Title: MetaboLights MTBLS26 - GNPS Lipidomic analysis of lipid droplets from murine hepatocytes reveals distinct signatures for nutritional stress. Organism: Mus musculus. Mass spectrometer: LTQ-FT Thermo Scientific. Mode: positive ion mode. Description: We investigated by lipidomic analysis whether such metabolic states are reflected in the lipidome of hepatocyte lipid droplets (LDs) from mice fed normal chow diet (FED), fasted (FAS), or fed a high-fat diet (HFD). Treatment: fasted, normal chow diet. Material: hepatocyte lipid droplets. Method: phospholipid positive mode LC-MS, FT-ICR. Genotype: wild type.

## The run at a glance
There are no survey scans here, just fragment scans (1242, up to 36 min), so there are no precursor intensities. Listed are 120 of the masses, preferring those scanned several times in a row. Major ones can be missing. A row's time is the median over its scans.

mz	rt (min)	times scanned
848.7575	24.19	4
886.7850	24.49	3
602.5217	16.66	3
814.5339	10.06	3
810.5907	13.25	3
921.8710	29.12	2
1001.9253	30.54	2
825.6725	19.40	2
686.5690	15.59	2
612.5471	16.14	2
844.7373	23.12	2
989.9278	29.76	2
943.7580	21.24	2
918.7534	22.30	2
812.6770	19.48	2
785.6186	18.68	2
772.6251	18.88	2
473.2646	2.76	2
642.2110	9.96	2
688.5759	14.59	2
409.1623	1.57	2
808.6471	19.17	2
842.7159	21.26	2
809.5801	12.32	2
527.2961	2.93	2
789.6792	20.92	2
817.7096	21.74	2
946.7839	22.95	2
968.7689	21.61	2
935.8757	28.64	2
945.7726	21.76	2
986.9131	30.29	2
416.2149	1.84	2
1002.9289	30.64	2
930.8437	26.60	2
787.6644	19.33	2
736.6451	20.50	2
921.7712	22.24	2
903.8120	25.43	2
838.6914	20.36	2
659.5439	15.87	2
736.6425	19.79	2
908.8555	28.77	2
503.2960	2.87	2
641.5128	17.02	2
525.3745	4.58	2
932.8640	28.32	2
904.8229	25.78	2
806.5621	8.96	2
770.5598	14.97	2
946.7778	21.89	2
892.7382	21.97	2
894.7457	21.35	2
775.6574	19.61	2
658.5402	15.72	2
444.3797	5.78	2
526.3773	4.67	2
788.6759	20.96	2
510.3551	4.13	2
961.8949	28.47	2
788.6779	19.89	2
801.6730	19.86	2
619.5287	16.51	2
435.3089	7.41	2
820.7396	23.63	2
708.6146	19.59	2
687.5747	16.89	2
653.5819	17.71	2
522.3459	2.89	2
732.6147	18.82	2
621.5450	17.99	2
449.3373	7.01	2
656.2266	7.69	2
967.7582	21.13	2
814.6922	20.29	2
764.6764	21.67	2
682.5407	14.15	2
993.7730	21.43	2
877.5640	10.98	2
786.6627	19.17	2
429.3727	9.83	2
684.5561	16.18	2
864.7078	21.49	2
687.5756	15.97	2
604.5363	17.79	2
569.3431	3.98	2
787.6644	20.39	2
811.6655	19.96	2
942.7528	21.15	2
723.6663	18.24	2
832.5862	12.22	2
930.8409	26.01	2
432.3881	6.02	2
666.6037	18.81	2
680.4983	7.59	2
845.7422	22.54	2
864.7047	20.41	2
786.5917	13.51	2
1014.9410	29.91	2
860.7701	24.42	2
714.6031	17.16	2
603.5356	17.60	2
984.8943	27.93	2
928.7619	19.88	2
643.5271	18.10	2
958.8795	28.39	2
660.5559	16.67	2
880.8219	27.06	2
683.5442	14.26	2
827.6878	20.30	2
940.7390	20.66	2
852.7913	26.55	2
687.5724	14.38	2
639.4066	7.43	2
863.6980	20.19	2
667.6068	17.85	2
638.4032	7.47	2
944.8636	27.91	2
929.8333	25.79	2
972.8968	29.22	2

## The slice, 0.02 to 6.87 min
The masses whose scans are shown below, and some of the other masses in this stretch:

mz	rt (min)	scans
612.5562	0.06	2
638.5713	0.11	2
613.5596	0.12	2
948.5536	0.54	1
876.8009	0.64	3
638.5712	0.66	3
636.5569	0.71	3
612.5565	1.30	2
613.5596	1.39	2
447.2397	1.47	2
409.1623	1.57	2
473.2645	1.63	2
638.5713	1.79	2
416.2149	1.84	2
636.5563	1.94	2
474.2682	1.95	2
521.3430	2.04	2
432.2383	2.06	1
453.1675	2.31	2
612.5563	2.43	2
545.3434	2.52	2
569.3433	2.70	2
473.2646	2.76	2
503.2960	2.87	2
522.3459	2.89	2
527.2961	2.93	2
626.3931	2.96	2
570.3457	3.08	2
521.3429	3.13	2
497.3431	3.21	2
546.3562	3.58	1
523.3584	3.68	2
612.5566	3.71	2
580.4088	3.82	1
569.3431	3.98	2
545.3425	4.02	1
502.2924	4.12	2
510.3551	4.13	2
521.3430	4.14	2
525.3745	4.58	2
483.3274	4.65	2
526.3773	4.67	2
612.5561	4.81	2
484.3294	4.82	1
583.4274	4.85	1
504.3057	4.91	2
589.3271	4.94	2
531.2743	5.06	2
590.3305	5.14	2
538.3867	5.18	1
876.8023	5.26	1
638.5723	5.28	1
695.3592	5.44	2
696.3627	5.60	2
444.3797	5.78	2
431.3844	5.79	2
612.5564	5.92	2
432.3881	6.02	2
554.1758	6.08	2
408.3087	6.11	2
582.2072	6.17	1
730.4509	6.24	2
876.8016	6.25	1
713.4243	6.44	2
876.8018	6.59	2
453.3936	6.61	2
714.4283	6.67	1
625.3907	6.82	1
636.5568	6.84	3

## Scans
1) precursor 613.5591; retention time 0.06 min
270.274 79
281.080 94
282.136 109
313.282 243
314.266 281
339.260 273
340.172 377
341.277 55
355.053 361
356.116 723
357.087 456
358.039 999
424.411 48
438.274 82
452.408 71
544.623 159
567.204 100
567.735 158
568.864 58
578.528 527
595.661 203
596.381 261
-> Best ion formula, uncertain: C37H74NO5+. What was isolated is the M+1 isotope of that ion.

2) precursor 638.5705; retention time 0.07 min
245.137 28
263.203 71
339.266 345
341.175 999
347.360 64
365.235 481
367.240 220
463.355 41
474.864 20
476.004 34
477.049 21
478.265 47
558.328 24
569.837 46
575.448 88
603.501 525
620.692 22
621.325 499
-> Best ion formula, uncertain: C39H76NO5+. A better scan would help confirm this. Much of the strong signal is not assigned to this ion.

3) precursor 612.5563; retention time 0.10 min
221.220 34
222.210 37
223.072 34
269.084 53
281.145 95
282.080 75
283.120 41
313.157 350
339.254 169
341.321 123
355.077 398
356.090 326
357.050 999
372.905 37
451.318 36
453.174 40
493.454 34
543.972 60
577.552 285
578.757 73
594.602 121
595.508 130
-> Best ion formula, uncertain: C37H74NO5+. A better scan would help confirm this. Much of the strong signal is not assigned to this ion.

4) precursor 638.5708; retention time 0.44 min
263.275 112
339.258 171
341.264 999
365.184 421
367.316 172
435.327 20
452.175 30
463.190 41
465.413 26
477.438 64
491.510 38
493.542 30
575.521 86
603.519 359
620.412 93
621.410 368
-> Best ion formula, uncertain: C39H76NO5+. Much of the strong signal is not assigned to this ion.

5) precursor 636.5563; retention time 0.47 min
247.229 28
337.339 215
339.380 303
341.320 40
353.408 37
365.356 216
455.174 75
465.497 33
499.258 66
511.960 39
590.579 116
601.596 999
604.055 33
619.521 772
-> Best ion formula, uncertain: C39H74NO5+. A better scan would help confirm this. Much of the strong signal is not assigned to this ion.

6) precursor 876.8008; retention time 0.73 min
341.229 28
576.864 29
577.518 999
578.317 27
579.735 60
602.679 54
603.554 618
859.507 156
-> Ion C55H106NO6+, likely [M+NH4]+ of C55H102O6; structure open. Class: Glycerolipids.
Peak assignments: 577.518 = C37H69O4+; 603.554 = C36H75O6+

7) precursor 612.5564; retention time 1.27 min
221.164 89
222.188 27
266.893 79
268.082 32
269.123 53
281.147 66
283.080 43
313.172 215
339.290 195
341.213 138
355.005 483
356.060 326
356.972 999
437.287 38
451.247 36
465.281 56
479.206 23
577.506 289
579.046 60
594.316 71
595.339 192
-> Best ion formula, uncertain: C37H74NO5+. Much of the strong signal is not assigned to this ion.

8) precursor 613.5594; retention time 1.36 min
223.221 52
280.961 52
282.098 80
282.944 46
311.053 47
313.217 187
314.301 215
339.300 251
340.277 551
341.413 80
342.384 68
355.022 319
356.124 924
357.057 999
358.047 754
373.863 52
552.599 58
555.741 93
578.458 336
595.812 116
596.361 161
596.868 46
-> Best ion formula, uncertain: C37H74NO5+. What was isolated is the M+1 isotope of that ion.

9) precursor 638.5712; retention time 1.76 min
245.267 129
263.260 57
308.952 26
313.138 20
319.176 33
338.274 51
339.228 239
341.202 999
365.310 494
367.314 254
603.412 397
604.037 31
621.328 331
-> Best ion formula, uncertain: C39H76NO5+. Much of the strong signal is not assigned to this ion.

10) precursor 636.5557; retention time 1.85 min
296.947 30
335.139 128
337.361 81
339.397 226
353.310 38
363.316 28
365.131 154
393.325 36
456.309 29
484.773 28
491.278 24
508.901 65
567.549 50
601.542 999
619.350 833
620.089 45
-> Best ion formula, uncertain: C39H74NO5+. A better scan would help confirm this.
Peak assignments: 339.397 = C24H51+

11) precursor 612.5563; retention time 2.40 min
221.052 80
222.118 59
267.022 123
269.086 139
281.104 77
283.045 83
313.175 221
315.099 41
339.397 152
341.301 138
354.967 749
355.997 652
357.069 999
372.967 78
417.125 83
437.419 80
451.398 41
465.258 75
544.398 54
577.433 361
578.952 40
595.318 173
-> Best ion formula, uncertain: C37H74NO5+. Much of the strong signal is not assigned to this ion.

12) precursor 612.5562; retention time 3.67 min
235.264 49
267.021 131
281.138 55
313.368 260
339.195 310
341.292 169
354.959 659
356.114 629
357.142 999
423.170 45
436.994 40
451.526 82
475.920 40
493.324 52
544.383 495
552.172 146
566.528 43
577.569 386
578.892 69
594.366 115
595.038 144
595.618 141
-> Best ion formula, uncertain: C37H74NO5+. A better scan would help confirm this. Much of the strong signal is not assigned to this ion.

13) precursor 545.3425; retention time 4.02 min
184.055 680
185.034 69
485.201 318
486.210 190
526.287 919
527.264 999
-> Best ion formula, uncertain: C28H51NO7P+. What was isolated is the M+1 isotope of that ion.

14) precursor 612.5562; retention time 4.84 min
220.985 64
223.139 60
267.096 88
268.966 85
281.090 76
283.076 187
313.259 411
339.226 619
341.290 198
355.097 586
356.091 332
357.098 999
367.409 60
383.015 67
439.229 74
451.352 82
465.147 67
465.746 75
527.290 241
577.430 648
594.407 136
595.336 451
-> Best ion formula, uncertain: C37H74NO5+. Much of the strong signal is not assigned to this ion.

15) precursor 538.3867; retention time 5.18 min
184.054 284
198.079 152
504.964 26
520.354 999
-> Tentatively the lipid LPC 19:0 (C27H56NO7P, [M+H]+). A better scan would help confirm this.

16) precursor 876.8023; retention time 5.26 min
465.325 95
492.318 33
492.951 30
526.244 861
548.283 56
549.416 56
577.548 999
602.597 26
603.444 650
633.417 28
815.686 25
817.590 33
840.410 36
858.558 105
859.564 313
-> Best ion formula, uncertain: C55H106NO6+. A better scan would help confirm this. Much of the strong signal is not assigned to this ion.

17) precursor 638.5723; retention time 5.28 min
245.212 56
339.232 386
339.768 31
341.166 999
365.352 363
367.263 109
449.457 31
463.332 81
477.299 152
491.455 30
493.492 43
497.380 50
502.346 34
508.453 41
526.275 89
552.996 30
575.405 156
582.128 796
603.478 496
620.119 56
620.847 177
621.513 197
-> Best ion formula, uncertain: C39H76NO5+. A better scan would help confirm this. Much of the strong signal is not assigned to this ion.

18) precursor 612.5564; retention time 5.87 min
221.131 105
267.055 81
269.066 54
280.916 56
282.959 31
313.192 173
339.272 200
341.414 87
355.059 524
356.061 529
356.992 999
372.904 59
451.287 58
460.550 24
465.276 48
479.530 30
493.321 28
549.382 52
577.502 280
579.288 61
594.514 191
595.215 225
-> Best ion formula, uncertain: C37H74NO5+. Much of the strong signal is not assigned to this ion.

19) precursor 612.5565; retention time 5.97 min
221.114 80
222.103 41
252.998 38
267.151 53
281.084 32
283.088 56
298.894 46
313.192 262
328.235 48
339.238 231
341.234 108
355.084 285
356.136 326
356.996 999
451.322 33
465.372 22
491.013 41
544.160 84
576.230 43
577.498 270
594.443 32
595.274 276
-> Best ion formula, uncertain: C37H74NO5+. A better scan would help confirm this. Much of the strong signal is not assigned to this ion.

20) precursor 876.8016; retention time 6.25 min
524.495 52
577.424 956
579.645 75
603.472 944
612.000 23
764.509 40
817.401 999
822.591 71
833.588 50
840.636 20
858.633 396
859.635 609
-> Ion formula C55H106NO6+; adduct and structure open. A better scan would help confirm this. Much of the strong signal is not assigned to this ion.

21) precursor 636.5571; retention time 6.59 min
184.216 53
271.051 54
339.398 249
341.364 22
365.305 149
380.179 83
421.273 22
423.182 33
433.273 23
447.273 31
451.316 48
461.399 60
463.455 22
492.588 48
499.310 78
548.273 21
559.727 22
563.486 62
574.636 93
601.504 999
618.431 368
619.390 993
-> Best ion formula, uncertain: C39H74NO5+.

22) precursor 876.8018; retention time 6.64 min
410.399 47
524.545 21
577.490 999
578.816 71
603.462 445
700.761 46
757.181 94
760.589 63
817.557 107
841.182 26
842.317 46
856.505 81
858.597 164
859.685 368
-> Best ion formula, uncertain: C55H106NO6+. A better scan would help confirm this. Much of the strong signal is not assigned to this ion.

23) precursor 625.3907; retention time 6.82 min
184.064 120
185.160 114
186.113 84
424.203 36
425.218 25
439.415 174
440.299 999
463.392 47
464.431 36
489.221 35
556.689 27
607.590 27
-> Tentatively the lipid PS 24:0 (C30H58NO10P, [M+H]+). What was isolated is the M+1 isotope of that ion.

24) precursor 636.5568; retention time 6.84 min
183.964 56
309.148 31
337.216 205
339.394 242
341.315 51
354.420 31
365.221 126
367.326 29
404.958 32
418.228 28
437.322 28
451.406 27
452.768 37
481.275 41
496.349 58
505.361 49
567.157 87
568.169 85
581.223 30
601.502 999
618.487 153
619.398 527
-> Best ion formula, uncertain: C39H74NO5+.

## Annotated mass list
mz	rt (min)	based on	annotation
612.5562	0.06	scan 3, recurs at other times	tentatively C37H74NO5+ (the spectrum may be mixed) (perhaps background, or a peak's tail)
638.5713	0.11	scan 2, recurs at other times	tentatively C39H76NO5+ (the spectrum may be mixed) (perhaps background, or a peak's tail)
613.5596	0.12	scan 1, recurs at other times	perhaps an isotope peak of C37H74NO5+ (perhaps background, or a peak's tail)
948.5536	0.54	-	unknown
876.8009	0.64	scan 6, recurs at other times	probably C55H102O6 [M+NH4]+ (perhaps background, or a peak's tail)
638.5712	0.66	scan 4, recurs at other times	tentatively C39H76NO5+ (the spectrum may be mixed) (perhaps background, or a peak's tail)
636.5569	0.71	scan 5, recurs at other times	tentatively C39H74NO5+ (the spectrum may be mixed) (perhaps background, or a peak's tail)
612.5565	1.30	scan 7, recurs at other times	tentatively C37H74NO5+ (the spectrum may be mixed) (perhaps background, or a peak's tail)
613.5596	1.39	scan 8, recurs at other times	perhaps an isotope peak of C37H74NO5+ (perhaps background, or a peak's tail)
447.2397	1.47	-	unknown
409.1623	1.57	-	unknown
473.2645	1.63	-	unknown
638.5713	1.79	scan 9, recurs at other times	tentatively C39H76NO5+ (the spectrum may be mixed) (perhaps background, or a peak's tail)
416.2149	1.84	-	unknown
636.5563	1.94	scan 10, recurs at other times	tentatively C39H74NO5+ (perhaps background, or a peak's tail)
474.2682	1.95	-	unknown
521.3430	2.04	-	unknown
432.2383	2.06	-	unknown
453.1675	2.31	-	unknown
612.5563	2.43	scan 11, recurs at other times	tentatively C37H74NO5+ (the spectrum may be mixed) (perhaps background, or a peak's tail)
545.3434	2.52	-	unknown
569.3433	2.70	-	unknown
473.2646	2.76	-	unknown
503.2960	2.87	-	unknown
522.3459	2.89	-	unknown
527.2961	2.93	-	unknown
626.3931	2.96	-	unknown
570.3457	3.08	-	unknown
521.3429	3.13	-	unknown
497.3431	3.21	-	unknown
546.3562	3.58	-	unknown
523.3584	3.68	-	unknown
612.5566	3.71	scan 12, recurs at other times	tentatively C37H74NO5+ (the spectrum may be mixed) (perhaps background, or a peak's tail)
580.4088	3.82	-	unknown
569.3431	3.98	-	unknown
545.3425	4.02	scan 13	perhaps an isotope peak of C28H51NO7P+
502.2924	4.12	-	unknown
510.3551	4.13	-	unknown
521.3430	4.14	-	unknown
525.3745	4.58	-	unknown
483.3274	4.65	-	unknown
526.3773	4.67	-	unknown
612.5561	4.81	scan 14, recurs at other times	tentatively C37H74NO5+ (the spectrum may be mixed) (perhaps background, or a peak's tail)
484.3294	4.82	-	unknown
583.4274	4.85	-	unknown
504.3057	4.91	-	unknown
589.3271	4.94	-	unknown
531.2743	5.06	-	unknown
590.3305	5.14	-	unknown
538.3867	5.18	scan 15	tentatively LPC 19:0, C27H56NO7P [M+H]+
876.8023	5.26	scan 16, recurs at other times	tentatively C55H106NO6+ (the spectrum may be mixed) (perhaps background, or a peak's tail)
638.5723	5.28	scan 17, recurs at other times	tentatively C39H76NO5+ (the spectrum may be mixed) (perhaps background, or a peak's tail)
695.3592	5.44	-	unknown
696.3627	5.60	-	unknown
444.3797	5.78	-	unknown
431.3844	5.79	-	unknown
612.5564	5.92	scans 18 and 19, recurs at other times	tentatively C37H74NO5+ (the spectrum may be mixed) (perhaps background, or a peak's tail)
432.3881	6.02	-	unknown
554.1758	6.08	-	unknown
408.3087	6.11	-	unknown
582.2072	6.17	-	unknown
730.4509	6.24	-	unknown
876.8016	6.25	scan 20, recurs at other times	probably C55H106NO6+ (the spectrum may be mixed) (perhaps background, or a peak's tail)
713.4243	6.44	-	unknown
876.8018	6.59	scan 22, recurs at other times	tentatively C55H106NO6+ (the spectrum may be mixed) (perhaps background, or a peak's tail)
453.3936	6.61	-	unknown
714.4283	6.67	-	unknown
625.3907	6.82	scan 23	perhaps an isotope peak of C30H59NO10P+
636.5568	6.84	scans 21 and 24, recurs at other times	tentatively C39H74NO5+ (perhaps background, or a peak's tail)